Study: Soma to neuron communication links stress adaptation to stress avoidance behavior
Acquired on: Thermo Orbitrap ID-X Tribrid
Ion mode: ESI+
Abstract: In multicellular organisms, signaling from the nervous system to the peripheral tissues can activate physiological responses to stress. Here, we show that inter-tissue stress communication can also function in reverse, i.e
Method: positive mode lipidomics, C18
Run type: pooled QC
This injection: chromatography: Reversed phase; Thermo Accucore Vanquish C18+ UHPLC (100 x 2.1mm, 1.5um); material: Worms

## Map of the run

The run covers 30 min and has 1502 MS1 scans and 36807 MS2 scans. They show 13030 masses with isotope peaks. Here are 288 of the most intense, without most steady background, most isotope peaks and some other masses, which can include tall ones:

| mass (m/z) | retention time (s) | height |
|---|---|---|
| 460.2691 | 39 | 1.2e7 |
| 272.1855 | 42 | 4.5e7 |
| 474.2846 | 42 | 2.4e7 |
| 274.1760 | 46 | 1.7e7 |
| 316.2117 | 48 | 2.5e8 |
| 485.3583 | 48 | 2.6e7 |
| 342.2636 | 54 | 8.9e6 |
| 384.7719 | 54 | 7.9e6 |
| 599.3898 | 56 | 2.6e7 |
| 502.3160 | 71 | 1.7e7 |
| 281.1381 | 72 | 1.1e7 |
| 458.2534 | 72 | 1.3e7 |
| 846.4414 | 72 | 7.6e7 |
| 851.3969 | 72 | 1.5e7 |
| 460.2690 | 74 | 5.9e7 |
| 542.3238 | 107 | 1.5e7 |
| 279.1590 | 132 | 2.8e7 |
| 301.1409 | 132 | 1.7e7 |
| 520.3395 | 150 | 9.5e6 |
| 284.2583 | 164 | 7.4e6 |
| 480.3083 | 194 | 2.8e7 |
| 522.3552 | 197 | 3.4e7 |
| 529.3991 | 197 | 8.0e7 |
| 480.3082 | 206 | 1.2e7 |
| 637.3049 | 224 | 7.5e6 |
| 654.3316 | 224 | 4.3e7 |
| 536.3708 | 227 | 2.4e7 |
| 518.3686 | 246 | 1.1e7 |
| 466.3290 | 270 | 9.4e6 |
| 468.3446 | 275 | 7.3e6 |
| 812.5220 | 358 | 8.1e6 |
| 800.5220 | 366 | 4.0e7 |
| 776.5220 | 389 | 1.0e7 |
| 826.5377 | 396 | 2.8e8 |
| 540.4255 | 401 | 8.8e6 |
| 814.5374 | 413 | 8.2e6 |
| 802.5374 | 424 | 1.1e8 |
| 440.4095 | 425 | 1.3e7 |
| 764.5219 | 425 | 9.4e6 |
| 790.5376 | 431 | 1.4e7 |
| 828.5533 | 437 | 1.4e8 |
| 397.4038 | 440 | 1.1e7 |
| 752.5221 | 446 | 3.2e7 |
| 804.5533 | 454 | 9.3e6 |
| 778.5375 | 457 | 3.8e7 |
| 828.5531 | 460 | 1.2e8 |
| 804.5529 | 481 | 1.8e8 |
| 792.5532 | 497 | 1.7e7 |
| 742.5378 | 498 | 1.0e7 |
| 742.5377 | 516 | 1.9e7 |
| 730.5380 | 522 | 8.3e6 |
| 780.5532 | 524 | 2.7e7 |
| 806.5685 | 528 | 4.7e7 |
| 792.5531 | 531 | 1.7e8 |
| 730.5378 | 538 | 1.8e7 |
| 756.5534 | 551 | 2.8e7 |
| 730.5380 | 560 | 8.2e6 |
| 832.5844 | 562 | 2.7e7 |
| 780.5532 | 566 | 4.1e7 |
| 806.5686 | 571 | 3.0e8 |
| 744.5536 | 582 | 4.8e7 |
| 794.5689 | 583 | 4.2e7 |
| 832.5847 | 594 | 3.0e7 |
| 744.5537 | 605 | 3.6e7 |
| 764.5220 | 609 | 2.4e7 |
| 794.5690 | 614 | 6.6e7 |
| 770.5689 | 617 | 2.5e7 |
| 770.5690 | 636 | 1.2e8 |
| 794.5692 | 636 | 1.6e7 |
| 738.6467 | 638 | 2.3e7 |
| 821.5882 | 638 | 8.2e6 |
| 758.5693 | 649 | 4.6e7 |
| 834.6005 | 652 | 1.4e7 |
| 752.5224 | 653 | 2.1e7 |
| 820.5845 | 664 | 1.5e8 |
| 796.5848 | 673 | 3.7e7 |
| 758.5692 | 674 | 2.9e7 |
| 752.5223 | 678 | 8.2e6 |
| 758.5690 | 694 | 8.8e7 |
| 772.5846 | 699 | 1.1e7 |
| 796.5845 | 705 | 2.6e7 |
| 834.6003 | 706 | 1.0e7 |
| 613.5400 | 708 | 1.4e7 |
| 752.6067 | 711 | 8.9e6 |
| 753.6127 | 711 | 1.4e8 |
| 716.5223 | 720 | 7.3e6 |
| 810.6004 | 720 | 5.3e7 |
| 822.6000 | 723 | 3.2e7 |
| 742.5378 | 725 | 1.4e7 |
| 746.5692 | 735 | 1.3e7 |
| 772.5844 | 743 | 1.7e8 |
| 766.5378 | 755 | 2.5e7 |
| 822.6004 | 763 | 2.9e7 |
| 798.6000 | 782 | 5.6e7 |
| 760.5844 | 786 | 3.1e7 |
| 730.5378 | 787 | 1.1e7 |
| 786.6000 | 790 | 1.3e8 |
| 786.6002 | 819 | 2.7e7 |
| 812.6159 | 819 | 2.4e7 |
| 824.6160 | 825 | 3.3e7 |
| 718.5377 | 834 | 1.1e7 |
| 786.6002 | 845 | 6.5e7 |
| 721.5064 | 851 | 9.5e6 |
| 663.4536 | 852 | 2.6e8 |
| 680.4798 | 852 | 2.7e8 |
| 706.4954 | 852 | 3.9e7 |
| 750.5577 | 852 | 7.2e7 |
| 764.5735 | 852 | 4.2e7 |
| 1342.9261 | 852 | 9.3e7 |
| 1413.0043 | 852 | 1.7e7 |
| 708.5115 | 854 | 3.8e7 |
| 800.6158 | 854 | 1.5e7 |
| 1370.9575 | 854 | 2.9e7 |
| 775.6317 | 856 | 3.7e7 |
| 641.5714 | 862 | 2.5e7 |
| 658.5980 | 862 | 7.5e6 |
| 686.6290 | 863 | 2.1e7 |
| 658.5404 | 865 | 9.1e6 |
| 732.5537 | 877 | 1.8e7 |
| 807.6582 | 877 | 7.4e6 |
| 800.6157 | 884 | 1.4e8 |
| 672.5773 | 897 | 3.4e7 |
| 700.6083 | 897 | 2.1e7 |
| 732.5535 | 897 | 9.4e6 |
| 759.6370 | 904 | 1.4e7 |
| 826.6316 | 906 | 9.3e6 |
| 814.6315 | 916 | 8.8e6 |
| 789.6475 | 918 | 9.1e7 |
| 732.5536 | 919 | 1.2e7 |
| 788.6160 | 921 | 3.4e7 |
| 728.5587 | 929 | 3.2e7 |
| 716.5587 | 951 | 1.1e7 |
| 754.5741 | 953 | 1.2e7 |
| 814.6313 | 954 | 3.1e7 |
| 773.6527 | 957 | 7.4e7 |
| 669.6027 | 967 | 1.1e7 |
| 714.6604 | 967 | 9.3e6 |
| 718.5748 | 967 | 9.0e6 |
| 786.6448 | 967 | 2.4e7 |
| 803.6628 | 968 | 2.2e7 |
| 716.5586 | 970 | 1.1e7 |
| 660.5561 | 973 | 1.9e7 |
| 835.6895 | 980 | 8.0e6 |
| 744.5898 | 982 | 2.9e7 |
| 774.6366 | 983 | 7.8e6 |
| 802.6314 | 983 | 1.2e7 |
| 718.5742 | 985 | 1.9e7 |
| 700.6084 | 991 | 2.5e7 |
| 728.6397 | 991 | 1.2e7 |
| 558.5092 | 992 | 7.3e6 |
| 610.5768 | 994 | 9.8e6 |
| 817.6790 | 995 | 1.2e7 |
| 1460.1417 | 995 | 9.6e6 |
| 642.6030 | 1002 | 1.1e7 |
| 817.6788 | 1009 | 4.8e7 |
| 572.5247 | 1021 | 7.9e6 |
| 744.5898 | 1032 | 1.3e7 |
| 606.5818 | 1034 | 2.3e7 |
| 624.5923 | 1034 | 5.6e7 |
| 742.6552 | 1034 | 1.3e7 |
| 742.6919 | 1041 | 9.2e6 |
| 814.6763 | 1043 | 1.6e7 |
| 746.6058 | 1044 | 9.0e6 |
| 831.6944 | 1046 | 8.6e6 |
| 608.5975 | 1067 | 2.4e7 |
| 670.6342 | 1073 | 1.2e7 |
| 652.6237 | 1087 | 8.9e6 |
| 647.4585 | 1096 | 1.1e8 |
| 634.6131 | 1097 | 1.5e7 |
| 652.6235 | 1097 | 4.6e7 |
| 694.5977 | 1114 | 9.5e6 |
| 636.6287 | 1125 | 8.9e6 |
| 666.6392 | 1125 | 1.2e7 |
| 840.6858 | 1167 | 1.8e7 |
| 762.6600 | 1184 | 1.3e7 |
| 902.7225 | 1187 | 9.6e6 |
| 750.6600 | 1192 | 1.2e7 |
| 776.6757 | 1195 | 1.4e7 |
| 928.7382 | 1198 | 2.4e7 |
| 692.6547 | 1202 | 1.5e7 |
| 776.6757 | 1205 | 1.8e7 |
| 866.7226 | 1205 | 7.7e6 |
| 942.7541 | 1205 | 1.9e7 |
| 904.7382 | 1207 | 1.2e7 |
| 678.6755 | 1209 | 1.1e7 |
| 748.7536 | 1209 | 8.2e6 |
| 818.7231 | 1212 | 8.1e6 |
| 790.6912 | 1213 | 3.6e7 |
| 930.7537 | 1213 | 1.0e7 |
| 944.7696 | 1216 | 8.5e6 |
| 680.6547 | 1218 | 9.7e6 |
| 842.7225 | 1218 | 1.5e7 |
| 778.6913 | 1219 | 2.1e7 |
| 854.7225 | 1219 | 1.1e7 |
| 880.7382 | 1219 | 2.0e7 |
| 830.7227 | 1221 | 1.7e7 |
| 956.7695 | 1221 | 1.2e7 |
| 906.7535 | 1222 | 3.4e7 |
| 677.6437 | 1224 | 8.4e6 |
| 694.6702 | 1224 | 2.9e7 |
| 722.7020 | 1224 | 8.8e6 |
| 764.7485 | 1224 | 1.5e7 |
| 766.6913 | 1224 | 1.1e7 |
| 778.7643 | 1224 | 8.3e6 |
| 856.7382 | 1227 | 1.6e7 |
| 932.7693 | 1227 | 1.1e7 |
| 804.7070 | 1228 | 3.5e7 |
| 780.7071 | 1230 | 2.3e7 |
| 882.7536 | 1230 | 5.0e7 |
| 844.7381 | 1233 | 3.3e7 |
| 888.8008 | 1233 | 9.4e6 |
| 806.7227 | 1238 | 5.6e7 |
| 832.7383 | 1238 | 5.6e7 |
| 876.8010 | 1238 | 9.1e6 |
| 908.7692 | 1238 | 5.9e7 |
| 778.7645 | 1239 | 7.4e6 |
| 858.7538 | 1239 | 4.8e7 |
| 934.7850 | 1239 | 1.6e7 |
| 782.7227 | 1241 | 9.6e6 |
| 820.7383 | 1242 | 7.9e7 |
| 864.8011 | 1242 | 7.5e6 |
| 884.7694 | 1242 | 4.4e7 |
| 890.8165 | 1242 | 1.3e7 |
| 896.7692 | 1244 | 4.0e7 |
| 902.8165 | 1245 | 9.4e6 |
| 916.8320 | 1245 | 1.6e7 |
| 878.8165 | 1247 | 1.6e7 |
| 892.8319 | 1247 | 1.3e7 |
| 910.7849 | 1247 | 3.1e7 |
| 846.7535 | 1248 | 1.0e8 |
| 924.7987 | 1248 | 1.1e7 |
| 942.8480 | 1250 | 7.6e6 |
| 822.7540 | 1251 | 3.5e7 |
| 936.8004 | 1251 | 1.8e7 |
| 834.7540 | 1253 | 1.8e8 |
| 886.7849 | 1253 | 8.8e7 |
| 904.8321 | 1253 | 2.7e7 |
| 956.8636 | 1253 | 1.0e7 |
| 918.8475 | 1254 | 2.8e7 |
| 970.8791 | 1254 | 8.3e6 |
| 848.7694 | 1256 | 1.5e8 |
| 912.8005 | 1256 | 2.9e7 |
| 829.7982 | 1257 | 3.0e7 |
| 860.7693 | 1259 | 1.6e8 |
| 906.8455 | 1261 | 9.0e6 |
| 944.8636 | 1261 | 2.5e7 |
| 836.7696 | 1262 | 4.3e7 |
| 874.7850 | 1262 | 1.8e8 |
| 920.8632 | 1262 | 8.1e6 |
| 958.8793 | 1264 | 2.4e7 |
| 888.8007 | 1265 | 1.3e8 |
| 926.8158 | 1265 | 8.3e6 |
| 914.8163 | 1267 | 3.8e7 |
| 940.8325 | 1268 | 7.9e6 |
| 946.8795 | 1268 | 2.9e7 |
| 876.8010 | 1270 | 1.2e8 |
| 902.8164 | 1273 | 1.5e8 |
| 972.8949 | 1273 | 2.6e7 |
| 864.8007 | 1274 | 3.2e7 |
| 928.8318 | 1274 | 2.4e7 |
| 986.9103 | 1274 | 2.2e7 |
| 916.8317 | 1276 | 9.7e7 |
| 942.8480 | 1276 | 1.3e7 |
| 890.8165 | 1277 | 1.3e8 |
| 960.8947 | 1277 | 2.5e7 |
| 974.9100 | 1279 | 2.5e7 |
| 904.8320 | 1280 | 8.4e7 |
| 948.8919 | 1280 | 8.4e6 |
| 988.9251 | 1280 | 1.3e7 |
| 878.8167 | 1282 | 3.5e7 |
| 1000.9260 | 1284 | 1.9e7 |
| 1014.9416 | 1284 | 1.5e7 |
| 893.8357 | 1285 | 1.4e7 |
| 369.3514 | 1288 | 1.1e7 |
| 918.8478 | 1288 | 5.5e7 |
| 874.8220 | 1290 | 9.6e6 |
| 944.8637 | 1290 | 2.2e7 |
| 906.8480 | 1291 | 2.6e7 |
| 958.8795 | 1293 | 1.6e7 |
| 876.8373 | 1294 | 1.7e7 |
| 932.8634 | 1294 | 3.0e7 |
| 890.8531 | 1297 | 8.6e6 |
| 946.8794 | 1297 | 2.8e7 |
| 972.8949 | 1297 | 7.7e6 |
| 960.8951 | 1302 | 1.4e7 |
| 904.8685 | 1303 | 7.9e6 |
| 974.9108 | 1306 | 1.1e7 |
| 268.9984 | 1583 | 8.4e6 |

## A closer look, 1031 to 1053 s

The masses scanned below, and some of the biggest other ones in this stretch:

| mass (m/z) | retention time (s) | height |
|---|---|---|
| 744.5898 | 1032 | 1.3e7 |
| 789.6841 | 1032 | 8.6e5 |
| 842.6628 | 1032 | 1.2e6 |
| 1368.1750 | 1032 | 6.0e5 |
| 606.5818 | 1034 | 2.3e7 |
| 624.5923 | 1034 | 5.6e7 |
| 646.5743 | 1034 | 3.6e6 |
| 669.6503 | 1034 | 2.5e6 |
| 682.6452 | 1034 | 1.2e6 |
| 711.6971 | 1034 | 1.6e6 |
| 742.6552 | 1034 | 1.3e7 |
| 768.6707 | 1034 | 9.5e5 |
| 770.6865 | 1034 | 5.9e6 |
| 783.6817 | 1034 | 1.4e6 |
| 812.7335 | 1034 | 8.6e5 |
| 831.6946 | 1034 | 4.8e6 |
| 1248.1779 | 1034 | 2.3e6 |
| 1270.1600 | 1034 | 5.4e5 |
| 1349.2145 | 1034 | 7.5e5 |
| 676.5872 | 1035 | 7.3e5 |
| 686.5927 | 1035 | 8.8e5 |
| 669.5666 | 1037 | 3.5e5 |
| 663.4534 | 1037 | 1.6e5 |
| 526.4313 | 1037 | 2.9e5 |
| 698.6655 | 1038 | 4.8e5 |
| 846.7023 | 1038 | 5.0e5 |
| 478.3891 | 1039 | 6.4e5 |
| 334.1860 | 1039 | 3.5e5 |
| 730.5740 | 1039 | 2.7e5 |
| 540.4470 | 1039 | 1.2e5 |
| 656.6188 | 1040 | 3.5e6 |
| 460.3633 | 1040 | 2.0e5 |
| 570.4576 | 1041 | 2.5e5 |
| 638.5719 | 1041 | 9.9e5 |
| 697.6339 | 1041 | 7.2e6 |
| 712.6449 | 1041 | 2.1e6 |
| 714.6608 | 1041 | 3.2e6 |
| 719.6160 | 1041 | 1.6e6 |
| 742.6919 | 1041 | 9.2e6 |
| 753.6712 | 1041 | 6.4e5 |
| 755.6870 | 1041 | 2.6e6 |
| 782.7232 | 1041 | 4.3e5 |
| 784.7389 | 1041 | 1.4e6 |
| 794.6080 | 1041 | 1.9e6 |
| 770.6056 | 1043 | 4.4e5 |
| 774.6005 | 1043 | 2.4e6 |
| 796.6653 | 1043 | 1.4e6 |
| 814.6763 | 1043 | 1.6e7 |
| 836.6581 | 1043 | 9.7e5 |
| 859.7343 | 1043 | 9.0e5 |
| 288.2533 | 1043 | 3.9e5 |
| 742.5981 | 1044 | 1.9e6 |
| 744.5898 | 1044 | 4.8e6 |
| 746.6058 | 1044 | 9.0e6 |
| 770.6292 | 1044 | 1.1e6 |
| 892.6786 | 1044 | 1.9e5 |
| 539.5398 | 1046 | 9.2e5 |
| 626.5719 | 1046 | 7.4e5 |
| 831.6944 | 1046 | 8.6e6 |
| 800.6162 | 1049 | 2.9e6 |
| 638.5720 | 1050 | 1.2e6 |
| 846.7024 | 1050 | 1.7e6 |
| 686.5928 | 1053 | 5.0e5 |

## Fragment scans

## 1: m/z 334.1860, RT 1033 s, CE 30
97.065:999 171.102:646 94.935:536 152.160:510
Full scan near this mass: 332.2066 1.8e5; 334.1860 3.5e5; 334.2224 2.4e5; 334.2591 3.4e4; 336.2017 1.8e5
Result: Ion formula probably C15H28NO7+. A better scan would help confirm this.

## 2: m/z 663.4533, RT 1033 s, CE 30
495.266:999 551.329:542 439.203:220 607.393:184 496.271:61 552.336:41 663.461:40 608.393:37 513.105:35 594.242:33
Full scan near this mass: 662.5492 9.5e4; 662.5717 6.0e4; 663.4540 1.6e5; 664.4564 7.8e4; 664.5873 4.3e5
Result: Likely Tris(2,4-di-tert-butylphenyl)phosphate, CC(C)(C)c1ccc(OP(=O)(Oc2ccc(C(C)(C)C)cc2C(C)(C)C)Oc2ccc(C(C)(C)C)cc2C(C)(C)C)c(C(C)(C)C)c1 (C42H63O4P, [M+H]+). (p = 0.83). Likely class: Organic phosphoric acids and derivatives.
Assigned peaks:
439.203: C26H32O4P+
495.266: C30H40O4P+
551.329: C34H48O4P+
Chance of each structure for C42H63O4P [M+H]+:
Tris(2,4-di-tert-butylphenyl)phosphate, CC(C)(C)c1ccc(OP(=O)(Oc2ccc(C(C)(C)C)cc2C(C)(C)C)Oc2ccc(C(C)(C)C)cc2C(C)(C)C)c(C(C)(C)C)c1 (83%)
other (17%)

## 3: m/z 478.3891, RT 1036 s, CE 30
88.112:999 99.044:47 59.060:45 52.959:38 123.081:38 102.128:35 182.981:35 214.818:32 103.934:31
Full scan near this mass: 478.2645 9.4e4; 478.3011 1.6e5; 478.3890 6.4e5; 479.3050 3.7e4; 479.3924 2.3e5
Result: Ion formula C29H52NO4+; adduct and structure open. (p = 0.97).
Assigned peaks:
88.112: C5H14N+
99.044: C5H7O2+

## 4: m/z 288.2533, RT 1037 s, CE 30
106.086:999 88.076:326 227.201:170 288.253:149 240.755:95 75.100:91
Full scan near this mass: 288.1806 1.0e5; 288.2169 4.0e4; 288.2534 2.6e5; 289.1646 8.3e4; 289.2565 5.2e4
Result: [M+H]+ of C16H33NO3: Lauryl diethanolamide, CCCCCCCCCCCC(=O)N(CCO)CCO, or an isomer much like it. (p = 0.98). Likely class: Fatty Acyls.
Assigned peaks:
88.076: C4H10NO+
106.086: C4H12NO2+
227.201: C14H27O2+ (C2H7NO lost)
288.253: C16H34NO3+ precursor
Chance of each structure for C16H33NO3 [M+H]+:
Lauryl diethanolamide, CCCCCCCCCCCC(=O)N(CCO)CCO (16%)
other (84%)

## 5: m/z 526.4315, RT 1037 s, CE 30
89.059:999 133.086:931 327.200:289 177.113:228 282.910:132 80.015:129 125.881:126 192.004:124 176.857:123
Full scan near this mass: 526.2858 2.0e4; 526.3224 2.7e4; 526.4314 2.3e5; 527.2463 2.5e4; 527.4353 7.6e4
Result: Ion C27H60NO8+, likely [M+NH4]+ of C27H56O8; structure open. (p = 0.96). Likely class: Organooxygen compounds.
Assigned peaks:
327.200: C14H31O8+
Chance of each structure for C27H56O8 [M+NH4]+:
CCCCCCCCCCCCCOCCOCCOCCOCCOCCOCCOCCO (19%)
CCCCCCCCCCCC(C)OCCOCCOCCOCCOCCOCCOCCO (in silico) (10%)
other (71%)

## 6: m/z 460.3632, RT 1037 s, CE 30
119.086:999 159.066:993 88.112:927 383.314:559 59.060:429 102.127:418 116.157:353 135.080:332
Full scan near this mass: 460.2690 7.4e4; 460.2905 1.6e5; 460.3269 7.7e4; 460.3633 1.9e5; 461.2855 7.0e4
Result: Ion formula C25H50NO6+; adduct and structure open. (p = 0.96).
Assigned peaks:
119.086: C9H11+
135.080: C9H11O+
159.066: C7H11O4+
383.314: C23H43O4+ (C2H7NO2 lost)

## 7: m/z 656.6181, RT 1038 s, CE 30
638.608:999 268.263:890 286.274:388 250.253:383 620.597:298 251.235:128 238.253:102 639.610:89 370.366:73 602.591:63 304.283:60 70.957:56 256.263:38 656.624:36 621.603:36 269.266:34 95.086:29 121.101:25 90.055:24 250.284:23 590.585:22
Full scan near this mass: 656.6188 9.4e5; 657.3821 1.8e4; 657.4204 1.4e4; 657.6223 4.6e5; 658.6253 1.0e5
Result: [M+H]+ of Cer 40:0;O4, C40H81NO5. (p = 0.96).
Assigned peaks:
238.253: C16H32N+
250.253: C17H32N+
268.263: C17H34NO+
286.274: C17H36NO2+
304.283: C17H38NO3+
620.597: C40H78NO3+ (2 H2O lost)
638.608: C40H80NO4+ (H2O lost)
656.624: C40H82NO5+ precursor

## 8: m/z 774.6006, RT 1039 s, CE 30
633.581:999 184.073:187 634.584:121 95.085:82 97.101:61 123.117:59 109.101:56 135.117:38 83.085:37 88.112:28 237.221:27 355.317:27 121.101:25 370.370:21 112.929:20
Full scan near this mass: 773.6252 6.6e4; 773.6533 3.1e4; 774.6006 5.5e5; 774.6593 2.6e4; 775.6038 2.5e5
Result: Ion formula C43H85NO8P+; adduct and structure open. (p = 1.00). Likely class: Glycerophospholipids.
Assigned peaks:
95.085: C7H11+
97.101: C7H13+
109.101: C8H13+
123.117: C9H15+
184.073: C5H15NO4P+
633.581: C41H77O4+

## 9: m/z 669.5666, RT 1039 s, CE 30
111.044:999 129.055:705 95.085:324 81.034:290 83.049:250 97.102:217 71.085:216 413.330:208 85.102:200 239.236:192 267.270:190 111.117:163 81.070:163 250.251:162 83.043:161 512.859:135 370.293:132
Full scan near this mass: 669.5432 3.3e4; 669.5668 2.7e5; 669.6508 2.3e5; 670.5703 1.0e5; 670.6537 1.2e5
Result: Ion C40H77O7+, likely [M+H]+ of C40H76O7; structure open. (p = 0.95).
Assigned peaks:
71.085: C5H11+
81.034: C5H5O+
81.070: C6H9+
83.049: C5H7O+
85.102: C6H13+
95.085: C7H11+
97.102: C7H13+
111.044: C6H7O2+
111.117: C8H15+
129.055: C6H9O3+
239.236: C16H31O+

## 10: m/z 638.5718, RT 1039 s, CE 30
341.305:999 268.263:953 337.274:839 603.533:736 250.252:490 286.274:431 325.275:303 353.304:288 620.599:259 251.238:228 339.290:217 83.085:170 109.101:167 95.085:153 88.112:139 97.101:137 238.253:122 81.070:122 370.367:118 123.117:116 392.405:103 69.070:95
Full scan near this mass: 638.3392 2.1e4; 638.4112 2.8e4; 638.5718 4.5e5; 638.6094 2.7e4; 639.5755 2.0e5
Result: Ion formula C39H76NO5+; adduct and structure open. (p = 1.00). Likely class: Glycerolipids.
Assigned peaks:
69.070: C5H9+
81.070: C6H9+
83.085: C6H11+
95.085: C7H11+
97.101: C7H13+
109.101: C8H13+
123.117: C9H15+
238.253: C16H32N+
250.252: C17H32N+
268.263: C17H34NO+
286.274: C17H36NO2+
337.274: C21H37O3+
339.290: C21H39O3+
341.305: C21H41O3+
353.304: C22H41O3+
370.367: C23H48NO2+
603.533: C39H71O4+ (H2O + NH3 lost)

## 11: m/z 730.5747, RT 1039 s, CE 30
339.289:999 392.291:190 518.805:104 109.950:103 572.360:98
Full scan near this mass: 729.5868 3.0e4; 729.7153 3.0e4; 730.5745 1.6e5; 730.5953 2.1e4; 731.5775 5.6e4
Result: Ion formula C41H81NO7P+; adduct and structure open. (p = 0.99). Likely class: Glycerophospholipids.
Assigned peaks:
339.289: C21H39O3+
392.291: C20H43NO4P+

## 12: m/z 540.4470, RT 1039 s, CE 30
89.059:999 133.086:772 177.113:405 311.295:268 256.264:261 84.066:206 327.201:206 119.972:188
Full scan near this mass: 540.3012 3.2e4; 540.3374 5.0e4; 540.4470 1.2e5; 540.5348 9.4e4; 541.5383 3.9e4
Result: Ion formula C28H62NO8+; adduct and structure open. (p = 0.98). Likely class: Organooxygen compounds.
Assigned peaks:
256.264: C16H34NO+
327.201: C14H31O8+

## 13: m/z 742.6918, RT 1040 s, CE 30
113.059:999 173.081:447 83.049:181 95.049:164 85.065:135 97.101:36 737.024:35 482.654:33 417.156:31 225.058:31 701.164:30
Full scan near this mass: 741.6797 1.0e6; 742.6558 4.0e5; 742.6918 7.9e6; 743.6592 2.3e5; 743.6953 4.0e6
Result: C45H92NO6+ fits the precursor's mass; [M+NH4]+ of C45H88O6. Structure not assigned.
Assigned peaks:
83.049: C5H7O+
85.065: C5H9O+
95.049: C6H7O+
113.059: C6H9O2+
173.081: C8H13O4+

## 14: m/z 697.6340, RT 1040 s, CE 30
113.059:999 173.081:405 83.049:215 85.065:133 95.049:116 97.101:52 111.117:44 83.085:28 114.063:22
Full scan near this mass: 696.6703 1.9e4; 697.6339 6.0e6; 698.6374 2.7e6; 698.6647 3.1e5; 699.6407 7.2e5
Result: Formula only (level 4): C43H84O6, [M+H]+.
Assigned peaks:
83.049: C5H7O+
85.065: C5H9O+
95.049: C6H7O+
97.101: C7H13+
111.117: C8H15+
113.059: C6H9O2+
173.081: C8H13O4+

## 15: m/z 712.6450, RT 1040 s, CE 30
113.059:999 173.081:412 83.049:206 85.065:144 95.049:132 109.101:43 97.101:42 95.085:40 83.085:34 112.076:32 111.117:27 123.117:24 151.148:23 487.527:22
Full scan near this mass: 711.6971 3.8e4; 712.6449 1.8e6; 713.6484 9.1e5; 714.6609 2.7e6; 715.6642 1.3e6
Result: Ion C43H86NO6+, likely [M+NH4]+ of C43H82O6; structure open. (p = 0.88).
Assigned peaks:
83.049: C5H7O+
85.065: C5H9O+
95.049: C6H7O+
95.085: C7H11+
97.101: C7H13+
109.101: C8H13+
113.059: C6H9O2+
173.081: C8H13O4+

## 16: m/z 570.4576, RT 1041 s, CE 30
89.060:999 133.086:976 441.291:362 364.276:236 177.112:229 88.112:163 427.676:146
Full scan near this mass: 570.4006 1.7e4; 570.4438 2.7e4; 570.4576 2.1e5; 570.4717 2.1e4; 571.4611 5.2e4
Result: Ion C29H64NO9+, likely [M+NH4]+ of C29H60O9; structure open. (p = 0.91). Likely class: Organooxygen compounds.
Assigned peaks:
89.060: C4H9O2+
133.086: C6H13O3+
177.112: C8H17O4+
Chance of each structure for C29H60O9 [M+NH4]+:
CCCCCCCCCCCC(C)OCCOCCOCCOCCOCCOCCOCCOCCO (26%)
CCCCCCCCCCCCCOCCOCCOCCOCCOCCOCCOCCOCCO (14%)
CCCCCCCCCCC(CC)OCCOCCOCCOCCOCCOCCOCCOCCO (in silico) (4%)
CCCCCCC(CCCCCC)OCCOCCOCCOCCOCCOCCOCCOCCO (in silico) (3%)
other (53%)

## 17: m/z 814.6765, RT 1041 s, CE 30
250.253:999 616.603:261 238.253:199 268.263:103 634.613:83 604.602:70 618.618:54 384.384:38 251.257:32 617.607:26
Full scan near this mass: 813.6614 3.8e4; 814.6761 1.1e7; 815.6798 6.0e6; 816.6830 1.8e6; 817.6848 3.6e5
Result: [M+H]+ of HexCer 41:1;O3, C47H91NO9. (p = 0.97).
Assigned peaks:
238.253: C16H32N+
250.253: C17H32N+
268.263: C17H34NO+
604.602: C40H78NO2+
616.603: C41H78NO2+
618.618: C41H80NO2+
634.613: C41H80NO3+

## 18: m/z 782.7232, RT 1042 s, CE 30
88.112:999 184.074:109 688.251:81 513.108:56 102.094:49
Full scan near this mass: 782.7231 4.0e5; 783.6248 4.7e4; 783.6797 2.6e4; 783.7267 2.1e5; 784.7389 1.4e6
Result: Ion formula C48H96NO6+; adduct and structure open. (p = 0.93).
Assigned peaks:
88.112: C5H14N+

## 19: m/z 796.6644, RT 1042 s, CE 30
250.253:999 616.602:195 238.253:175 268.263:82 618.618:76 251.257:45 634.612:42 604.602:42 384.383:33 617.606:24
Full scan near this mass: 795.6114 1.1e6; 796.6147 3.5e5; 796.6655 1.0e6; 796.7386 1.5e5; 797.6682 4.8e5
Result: Elutes with scan 17, and together they fit one molecule, C47H91NO9, as [M+H]+ there and [M+H-H2O]+ here. That would make the ion C47H90NO8+.
Assigned peaks:
238.253: C16H32N+
250.253: C17H32N+
268.263: C17H34NO+
604.602: C40H78NO2+
616.602: C41H78NO2+
618.618: C41H80NO2+
634.612: C41H80NO3+

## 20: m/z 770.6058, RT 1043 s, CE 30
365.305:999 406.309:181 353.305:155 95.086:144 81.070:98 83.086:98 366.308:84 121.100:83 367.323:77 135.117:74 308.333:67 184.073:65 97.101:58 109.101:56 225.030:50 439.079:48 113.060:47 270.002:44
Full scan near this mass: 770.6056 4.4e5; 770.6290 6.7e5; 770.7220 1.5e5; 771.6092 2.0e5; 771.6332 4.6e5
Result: Ion formula probably C44H85NO7P+.
Assigned peaks:
81.070: C6H9+
83.086: C6H11+
95.086: C7H11+
97.101: C7H13+
109.101: C8H13+
113.060: C6H9O2+
121.100: C9H13+
135.117: C10H15+
184.073: C5H15NO4P+
225.030: C10H10O4P+
353.305: C22H41O3+
365.305: C23H41O3+
406.309: C28H40NO+

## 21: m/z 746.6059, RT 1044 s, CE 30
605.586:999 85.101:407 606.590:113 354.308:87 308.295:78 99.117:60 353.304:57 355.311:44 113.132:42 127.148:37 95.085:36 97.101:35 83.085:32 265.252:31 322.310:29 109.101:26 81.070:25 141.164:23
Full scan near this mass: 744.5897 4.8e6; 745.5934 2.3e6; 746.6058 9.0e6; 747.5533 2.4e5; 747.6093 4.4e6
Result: Ion formula C42H85NO7P+; adduct and structure open. (p = 1.00). Likely class: Glycerophospholipids.
Assigned peaks:
85.101: C6H13+
99.117: C7H15+
113.132: C8H17+
308.295: C20H38NO+
353.304: C22H41O3+
605.586: C40H77O3+

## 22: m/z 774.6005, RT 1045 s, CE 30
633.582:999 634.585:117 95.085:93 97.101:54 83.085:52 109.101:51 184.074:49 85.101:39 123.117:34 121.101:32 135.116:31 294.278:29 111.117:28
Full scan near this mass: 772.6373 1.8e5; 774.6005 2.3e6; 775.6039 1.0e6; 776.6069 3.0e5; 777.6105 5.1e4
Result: Fragments are those of a phosphatidylethanolamine. Mass fits PE 38:1, C43H84NO8P, as [M+H]+.
Assigned peaks:
83.085: C6H11+
95.085: C7H11+
97.101: C7H13+
109.101: C8H13+
633.582: C41H77O4+

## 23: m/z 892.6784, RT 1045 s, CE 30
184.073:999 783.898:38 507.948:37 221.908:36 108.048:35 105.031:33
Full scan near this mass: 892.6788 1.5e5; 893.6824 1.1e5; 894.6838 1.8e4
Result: Lipid: PC 44:5 (C52H94NO8P, [M+H]+).
Assigned peaks:
184.073: C5H15NO4P+

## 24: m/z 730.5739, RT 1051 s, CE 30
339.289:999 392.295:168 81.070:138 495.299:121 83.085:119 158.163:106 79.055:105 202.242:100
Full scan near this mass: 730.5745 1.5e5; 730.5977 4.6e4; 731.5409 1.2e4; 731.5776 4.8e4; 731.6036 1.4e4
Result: Ion formula C41H81NO7P+; adduct and structure open. (p = 0.99). Likely class: Glycerophospholipids.
Assigned peaks:
81.070: C6H9+
83.085: C6H11+
339.289: C21H39O3+
392.295: C27H38NO+

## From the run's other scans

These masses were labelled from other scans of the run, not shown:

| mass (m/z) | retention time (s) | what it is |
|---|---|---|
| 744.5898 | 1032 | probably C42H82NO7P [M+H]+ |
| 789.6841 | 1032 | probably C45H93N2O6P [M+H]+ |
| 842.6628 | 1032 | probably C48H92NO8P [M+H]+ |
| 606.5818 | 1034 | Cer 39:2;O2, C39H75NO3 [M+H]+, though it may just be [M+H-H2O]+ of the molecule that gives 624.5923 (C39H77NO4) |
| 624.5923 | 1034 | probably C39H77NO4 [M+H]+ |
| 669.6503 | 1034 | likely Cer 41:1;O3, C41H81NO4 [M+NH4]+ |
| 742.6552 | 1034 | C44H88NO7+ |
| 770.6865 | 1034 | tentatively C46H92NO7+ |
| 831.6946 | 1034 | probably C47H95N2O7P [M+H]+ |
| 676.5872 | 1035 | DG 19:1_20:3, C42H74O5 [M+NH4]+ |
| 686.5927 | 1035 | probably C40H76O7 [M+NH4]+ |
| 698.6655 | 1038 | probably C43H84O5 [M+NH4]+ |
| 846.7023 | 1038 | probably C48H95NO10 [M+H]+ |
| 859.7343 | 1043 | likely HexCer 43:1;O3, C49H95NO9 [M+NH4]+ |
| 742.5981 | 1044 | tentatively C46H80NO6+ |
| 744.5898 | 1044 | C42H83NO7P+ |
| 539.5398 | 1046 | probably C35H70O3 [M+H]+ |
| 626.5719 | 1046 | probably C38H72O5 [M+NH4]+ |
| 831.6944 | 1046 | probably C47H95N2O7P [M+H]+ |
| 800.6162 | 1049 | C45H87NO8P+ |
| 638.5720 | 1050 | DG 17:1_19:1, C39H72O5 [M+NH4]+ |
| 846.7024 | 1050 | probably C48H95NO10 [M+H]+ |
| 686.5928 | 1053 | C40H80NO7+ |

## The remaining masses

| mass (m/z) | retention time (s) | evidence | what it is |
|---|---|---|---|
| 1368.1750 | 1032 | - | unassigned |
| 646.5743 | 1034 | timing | probably [M+Na]+ of the molecule that gives 624.5923 (C39H77NO4) |
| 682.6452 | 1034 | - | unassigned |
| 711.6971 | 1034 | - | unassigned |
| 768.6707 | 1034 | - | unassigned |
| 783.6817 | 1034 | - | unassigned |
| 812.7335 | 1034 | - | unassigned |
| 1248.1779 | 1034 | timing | probably [2M+H]+ of the molecule that gives 624.5923 (C39H77NO4) |
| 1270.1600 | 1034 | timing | probably [2M+Na]+ of the molecule that gives 624.5923 (C39H77NO4) |
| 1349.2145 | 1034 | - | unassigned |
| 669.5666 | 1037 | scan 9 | probably C40H76O7 [M+H]+ |
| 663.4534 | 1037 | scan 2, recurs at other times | likely Tris(2,4-di-tert-butylphenyl)phosphate, C42H63O4P [M+H]+, usually a lab contaminant (perhaps background, or a peak's tail) |
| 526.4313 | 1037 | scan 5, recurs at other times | probably C27H56O8 [M+NH4]+ (perhaps background, or a peak's tail) |
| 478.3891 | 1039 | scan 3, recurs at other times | C29H52NO4+ (perhaps background, or a peak's tail) |
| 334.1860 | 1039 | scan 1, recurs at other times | tentatively C15H28NO7+ (perhaps background, or a peak's tail) |
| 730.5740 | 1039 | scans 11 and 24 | C41H81NO7P+ |
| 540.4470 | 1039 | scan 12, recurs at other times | C28H62NO8+ (perhaps background, or a peak's tail) |
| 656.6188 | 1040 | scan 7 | Cer 40:0;O4, C40H81NO5 [M+H]+ |
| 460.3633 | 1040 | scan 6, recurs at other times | C25H50NO6+ (perhaps background, or a peak's tail) |
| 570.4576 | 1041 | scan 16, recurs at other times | probably C29H60O9 [M+NH4]+ (perhaps background, or a peak's tail) |
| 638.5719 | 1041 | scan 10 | C39H76NO5+ |
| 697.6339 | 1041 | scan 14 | probably C43H84O6 [M+H]+ |
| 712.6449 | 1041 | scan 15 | probably C43H82O6 [M+NH4]+ |
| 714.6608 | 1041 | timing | probably [M+NH4]+ of the molecule that gives 697.6339 (C43H84O6) |
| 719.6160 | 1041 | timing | probably [M+Na]+ of the molecule that gives 697.6339 (C43H84O6) |
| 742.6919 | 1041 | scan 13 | probably C45H88O6 [M+NH4]+ |
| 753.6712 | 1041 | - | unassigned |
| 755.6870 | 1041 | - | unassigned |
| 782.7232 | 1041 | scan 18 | C48H96NO6+ |
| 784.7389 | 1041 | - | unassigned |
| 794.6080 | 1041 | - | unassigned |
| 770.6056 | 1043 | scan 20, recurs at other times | tentatively C44H85NO7P+ (perhaps background, or a peak's tail) |
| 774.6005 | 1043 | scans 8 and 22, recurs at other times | PE 38:1, C43H84NO8P [M+H]+ (perhaps background, or a peak's tail) |
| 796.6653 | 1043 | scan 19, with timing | probably [M+H-H2O]+ of the molecule that gives 814.6763 (HexCer 41:1;O3) |
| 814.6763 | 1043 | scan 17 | HexCer 41:1;O3, C47H91NO9 [M+H]+ |
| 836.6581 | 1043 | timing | probably [M+Na]+ of the molecule that gives 814.6763 (HexCer 41:1;O3) |
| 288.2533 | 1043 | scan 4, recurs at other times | Lauryl diethanolamide or an isomer, C16H33NO3 [M+H]+, usually a lab contaminant (perhaps background, or a peak's tail) |
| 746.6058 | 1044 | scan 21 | C42H85NO7P+ |
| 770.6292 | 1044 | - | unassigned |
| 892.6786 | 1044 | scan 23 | PC 44:5, C52H94NO8P [M+H]+ |

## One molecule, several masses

- At 1034 s, 4 masses probably come from one molecule, C39H77NO4: 624.5923 [M+H]+, 646.5743 [M+Na]+, 1248.1779 [2M+H]+ and 1270.1600 [2M+Na]+.
- At 1041 s, 3 masses probably come from one molecule, C43H84O6: 697.6339 [M+H]+, 719.6160 [M+Na]+ and 714.6608 [M+NH4]+.
- At 1043 s, 3 masses probably come from one molecule, HexCer 41:1;O3 (C47H91NO9): 814.6763 [M+H]+, 836.6581 [M+Na]+ and 796.6653 [M+H-H2O]+.